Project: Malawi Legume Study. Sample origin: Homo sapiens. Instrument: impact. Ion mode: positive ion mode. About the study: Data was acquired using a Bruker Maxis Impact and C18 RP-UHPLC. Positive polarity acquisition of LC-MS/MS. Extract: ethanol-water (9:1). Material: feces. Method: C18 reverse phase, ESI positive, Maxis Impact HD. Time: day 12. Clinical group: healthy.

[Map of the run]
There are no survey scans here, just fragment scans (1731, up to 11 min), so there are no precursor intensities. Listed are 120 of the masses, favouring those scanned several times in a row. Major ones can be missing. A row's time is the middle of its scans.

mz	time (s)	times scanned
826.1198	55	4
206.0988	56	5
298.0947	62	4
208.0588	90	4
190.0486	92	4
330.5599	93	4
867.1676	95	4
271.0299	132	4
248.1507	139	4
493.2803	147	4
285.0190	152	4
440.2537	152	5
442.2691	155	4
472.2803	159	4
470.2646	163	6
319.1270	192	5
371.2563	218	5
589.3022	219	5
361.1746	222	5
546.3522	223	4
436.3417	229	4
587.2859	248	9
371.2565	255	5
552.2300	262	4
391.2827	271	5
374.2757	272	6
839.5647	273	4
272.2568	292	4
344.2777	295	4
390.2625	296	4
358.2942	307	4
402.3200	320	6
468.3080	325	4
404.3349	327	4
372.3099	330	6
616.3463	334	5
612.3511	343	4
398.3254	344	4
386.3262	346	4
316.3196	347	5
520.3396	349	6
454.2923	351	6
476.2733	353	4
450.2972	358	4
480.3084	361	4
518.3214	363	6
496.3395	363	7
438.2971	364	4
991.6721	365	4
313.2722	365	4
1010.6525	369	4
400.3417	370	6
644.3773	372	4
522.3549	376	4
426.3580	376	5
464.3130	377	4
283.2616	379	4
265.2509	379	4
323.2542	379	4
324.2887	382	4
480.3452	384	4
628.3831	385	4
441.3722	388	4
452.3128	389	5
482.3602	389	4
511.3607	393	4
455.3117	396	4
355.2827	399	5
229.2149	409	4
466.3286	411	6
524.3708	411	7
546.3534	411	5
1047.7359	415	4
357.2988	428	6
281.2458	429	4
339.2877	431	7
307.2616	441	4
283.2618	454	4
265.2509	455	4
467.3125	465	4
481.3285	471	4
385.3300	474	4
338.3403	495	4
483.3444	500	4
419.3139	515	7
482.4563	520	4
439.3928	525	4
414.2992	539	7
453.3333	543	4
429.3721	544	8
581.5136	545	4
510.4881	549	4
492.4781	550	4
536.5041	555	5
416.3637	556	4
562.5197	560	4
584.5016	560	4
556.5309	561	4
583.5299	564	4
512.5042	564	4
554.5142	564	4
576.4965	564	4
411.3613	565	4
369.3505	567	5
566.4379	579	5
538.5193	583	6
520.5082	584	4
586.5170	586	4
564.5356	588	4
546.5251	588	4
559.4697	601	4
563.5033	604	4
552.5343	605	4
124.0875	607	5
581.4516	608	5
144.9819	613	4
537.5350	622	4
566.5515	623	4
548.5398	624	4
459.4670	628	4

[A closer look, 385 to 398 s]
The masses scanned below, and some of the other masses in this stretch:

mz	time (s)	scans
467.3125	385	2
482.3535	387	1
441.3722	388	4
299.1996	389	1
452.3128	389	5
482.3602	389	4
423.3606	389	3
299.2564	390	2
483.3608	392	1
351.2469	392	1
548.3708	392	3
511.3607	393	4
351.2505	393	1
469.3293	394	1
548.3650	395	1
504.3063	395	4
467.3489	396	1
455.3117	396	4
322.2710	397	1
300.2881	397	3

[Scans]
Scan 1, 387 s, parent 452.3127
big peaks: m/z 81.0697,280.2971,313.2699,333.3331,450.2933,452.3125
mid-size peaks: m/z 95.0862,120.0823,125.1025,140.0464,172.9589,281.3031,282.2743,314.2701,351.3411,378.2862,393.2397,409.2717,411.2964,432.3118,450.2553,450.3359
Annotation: Ion formula probably C22H47NO6P+. A better scan would help confirm this.

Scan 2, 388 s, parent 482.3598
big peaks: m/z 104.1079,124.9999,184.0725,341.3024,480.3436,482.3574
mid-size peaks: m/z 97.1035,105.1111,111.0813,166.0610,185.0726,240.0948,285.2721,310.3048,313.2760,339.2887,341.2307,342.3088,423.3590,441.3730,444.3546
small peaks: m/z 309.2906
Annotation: Composition C24H53NO6P+; not identified further.
Peak formulas, by exact mass:
482.3574: C24H53NO6P+ precursor
423.3590: C23H52O4P+ (CHNO2 lost)
341.3024: C21H41O3+
339.2887: C21H39O3+
184.0725: C5H15NO4P+
124.9999: C2H6O4P+
111.0813: C7H11O+
104.1079: C5H14NO+

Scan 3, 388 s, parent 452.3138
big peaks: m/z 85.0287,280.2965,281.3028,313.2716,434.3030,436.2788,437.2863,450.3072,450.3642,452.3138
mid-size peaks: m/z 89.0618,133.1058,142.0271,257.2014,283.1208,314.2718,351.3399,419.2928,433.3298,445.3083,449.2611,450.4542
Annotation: Ion formula probably C22H47NO6P+. A better scan would help confirm this.

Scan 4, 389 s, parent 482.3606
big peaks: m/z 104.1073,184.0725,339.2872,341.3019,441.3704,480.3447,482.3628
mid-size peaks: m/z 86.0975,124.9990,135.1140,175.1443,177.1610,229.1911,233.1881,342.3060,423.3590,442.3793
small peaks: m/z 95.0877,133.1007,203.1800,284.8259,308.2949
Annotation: Likely the lipid LPC O-16:0 (C24H52NO6P, [M+H]+). A better scan would help confirm this.
Peak formulas, by exact mass:
482.3628: C24H53NO6P+ precursor
423.3590: C23H52O4P+ (CHNO2 lost)
341.3019: C21H41O3+
339.2872: C21H39O3+
233.1881: C16H25O+
203.1800: C15H23+
184.0725: C5H15NO4P+
133.1007: C10H13+
124.9990: C2H6O4P+
104.1073: C5H14NO+
86.0975: C5H12N+

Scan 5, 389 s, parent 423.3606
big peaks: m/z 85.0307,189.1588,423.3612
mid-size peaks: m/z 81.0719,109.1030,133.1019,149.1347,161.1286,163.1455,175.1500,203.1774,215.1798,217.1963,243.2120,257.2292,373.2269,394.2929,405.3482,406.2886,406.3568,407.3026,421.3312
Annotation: Ion formula probably C30H47O+.

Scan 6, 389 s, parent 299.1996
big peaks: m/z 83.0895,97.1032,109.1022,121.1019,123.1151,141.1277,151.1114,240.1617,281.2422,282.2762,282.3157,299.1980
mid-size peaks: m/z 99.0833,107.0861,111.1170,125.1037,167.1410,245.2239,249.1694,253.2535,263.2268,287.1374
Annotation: Ion formula probably C20H27O2+.

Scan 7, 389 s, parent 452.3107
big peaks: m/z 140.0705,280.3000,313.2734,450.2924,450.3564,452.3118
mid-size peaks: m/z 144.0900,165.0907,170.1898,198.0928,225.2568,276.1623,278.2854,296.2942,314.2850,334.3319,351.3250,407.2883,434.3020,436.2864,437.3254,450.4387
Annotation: Ion formula probably C22H47NO6P+.

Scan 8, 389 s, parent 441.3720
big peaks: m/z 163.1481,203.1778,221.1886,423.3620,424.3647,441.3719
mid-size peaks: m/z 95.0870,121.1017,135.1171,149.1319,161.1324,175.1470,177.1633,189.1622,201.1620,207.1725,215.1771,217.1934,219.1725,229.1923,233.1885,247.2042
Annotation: Tentative: Soyaspongenol C (C30H48O2, [M+H]+), CC1(C)C=CC2(C)CCC3(C)C(=CCC4C5(C)CCC(O)C(C)(CO)C5CCC43C)C2C1, or a close isomer. (Lipids and lipid-like molecules > Prenol lipids).
Peak formulas, by exact mass:
441.3719: C30H49O2+ precursor
423.3620: C30H47O+ (H2O lost)
247.2042: C17H27O+
233.1885: C16H25O+
221.1886: C15H25O+
219.1725: C15H23O+
217.1934: C16H25+
203.1778: C15H23+
201.1620: C15H21+
189.1622: C14H21+
177.1633: C13H21+
175.1470: C13H19+
163.1481: C12H19+
161.1324: C12H17+
149.1319: C11H17+
135.1171: C10H15+
121.1017: C9H13+

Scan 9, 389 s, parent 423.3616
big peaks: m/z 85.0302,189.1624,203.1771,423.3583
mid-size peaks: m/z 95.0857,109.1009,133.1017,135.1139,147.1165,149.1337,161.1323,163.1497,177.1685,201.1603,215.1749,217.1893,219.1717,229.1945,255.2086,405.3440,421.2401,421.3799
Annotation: Appears at about the same time as scan 8, and together they fit one molecule, C30H48O2, as [M+H]+ there and [M+H-H2O]+ here. So this ion is probably C30H47O+.

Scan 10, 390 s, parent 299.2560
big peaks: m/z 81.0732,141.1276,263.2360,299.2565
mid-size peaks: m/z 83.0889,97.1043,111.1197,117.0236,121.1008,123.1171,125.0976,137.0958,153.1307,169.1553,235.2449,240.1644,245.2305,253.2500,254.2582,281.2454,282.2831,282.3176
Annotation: Composition C18H35O3+; not identified further.

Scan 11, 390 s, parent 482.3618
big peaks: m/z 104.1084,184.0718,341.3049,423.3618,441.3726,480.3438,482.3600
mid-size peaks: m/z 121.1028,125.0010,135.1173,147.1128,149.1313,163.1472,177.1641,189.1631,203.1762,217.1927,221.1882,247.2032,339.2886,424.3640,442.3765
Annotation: Composition C24H53NO6P+; not identified further. A better scan would help confirm this.

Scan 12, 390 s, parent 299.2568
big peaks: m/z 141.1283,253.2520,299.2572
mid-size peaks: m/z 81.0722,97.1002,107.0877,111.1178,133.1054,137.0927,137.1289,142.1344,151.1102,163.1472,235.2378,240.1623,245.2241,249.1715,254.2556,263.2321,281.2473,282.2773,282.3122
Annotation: Composition C18H35O3+; not identified further. A better scan would help confirm this.

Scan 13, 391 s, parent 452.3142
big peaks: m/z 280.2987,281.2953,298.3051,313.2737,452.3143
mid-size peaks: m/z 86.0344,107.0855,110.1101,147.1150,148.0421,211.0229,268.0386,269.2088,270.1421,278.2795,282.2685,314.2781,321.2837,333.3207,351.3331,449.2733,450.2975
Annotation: Ion formula probably C22H47NO6P+. A better scan would help confirm this.

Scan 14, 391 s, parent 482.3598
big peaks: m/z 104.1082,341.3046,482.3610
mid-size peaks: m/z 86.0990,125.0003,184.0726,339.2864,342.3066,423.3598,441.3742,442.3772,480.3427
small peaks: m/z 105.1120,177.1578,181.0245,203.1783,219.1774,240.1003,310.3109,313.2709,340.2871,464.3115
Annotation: Likely the lipid LPC O-16:0 (C24H52NO6P, [M+H]+).
Peak formulas, by exact mass:
482.3610: C24H53NO6P+ precursor
423.3598: C23H52O4P+ (CHNO2 lost)
341.3046: C21H41O3+
339.2864: C21H39O3+
313.2709: C19H37O3+
310.3109: C20H40NO+
203.1783: C15H23+
184.0726: C5H15NO4P+
181.0245: C5H10O5P+
125.0003: C2H6O4P+
104.1082: C5H14NO+

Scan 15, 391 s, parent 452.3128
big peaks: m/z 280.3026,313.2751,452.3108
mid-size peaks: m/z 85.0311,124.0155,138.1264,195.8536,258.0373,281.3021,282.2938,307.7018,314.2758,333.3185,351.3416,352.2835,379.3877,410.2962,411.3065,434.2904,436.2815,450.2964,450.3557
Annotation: Ion formula probably C22H47NO6P+. A better scan would help confirm this.

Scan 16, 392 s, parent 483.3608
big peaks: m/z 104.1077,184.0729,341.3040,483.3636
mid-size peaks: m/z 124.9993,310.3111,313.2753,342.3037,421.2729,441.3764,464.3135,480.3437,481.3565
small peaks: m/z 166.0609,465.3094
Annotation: Likely the lipid LPC O-16:0 (C24H52NO6P, [M+H]+). What was isolated is the M+1 isotope of that ion.

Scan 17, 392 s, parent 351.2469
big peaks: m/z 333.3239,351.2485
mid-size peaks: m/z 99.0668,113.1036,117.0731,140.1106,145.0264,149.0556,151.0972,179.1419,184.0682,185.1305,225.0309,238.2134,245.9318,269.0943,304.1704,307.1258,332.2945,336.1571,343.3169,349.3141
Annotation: Composition C19H36NaO4+; not identified further. Another ion of the same compound would help confirm this.

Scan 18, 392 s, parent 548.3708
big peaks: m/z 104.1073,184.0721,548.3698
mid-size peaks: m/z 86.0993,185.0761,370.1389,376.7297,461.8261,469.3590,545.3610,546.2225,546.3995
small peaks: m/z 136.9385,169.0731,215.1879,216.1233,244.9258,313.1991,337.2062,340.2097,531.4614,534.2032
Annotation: Likely the lipid LPC 20:2 (C28H54NO7P, [M+H]+).
Peak formulas, by exact mass:
548.3698: C28H55NO7P+ precursor
216.1233: C10H18NO4+
184.0721: C5H15NO4P+
104.1073: C5H14NO+

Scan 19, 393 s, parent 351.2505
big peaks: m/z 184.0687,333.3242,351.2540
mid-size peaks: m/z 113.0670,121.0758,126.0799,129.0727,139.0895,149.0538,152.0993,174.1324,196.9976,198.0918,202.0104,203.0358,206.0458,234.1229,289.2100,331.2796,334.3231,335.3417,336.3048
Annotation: Composition C19H36NaO4+; not identified further. Another ion of the same compound would help confirm this.

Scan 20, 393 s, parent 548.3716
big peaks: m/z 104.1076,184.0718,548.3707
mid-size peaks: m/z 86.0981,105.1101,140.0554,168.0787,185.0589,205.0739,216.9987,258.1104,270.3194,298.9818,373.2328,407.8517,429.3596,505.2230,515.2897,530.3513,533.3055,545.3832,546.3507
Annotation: A weak lead: LPC 20:2, C28H54NO7P, [M+H]+.
Peak formulas, by exact mass:
548.3707: C28H55NO7P+ precursor
373.2328: C16H38O7P+
185.0589: C12H9O2+
184.0718: C5H15NO4P+
168.0787: C5H15NO3P+
104.1076: C5H14NO+

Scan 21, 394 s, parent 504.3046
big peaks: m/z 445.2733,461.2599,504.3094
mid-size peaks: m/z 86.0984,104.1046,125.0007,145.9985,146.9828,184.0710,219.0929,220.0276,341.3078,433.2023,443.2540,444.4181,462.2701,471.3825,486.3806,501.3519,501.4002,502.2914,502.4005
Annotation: Composition C23H48NNaO7P+; not identified further. A better scan would help confirm this.

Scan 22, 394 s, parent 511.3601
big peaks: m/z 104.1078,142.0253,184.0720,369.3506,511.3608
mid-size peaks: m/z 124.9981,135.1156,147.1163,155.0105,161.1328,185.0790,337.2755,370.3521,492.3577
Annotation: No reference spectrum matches. Formula: undetermined. Low-mass fragments fit 161.1328 C12H17+, 147.1163 C11H15+, 104.1078 C5H14NO+. Commonly read as 104.1078 (choline), though other structures fit.

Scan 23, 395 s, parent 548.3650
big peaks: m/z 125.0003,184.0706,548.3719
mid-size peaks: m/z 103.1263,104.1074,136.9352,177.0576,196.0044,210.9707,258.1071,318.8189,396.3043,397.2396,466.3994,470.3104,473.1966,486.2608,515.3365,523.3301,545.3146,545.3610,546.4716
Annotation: Composition C28H55NO7P+; not identified further. A better scan would help confirm this.

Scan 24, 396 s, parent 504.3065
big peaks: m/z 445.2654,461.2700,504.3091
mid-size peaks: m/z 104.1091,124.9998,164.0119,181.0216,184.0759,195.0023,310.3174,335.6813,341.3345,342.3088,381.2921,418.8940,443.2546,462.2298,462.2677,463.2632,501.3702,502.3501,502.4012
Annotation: Composition C23H48NNaO7P+; not identified further. A better scan would help confirm this.

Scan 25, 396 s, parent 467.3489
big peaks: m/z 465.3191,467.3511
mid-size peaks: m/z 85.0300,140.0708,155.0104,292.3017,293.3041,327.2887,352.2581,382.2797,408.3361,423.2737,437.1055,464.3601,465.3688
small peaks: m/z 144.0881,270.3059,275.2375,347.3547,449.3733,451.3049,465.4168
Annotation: Ion formula probably C29H48NaO3+. Another ion of the same compound would help confirm this.

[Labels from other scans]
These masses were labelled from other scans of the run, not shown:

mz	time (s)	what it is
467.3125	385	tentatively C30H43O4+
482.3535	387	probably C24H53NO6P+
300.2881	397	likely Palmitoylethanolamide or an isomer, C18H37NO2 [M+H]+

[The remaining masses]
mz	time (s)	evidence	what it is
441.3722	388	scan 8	tentatively Soyaspongenol C or an isomer, C30H48O2 [M+H]+
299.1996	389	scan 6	tentatively C20H27O2+
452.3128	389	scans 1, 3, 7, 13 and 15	tentatively C22H47NO6P+
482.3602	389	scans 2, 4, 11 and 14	likely LPC O-16:0, C24H52NO6P [M+H]+
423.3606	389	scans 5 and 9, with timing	probably [M+H-H2O]+ of the molecule that gives 441.3722 (tentatively Soyaspongenol C or an isomer)
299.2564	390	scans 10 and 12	probably C18H35O3+
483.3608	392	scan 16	perhaps an isotope peak of C24H53NO6P+
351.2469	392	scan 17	probably C19H36NaO4+
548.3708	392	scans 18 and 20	likely LPC 20:2, C28H54NO7P [M+H]+
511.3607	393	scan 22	unknown
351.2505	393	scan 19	probably C19H36NaO4+
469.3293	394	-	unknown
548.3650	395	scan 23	probably C28H55NO7P+
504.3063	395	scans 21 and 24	probably C23H48NNaO7P+
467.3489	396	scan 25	tentatively C29H48NaO3+
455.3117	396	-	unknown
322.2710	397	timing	probably [M+Na]+ of the molecule that gives 300.2881 (likely Palmitoylethanolamide or an isomer)

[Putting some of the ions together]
- At 388 s, 2 masses probably come from one molecule, tentatively Soyaspongenol C or an isomer (C30H48O2): 441.3722 [M+H]+ and 423.3606 [M+H-H2O]+.
- At 397 s, 2 masses probably come from one molecule, likely Palmitoylethanolamide or an isomer (C18H37NO2): 300.2881 [M+H]+ and 322.2710 [M+Na]+.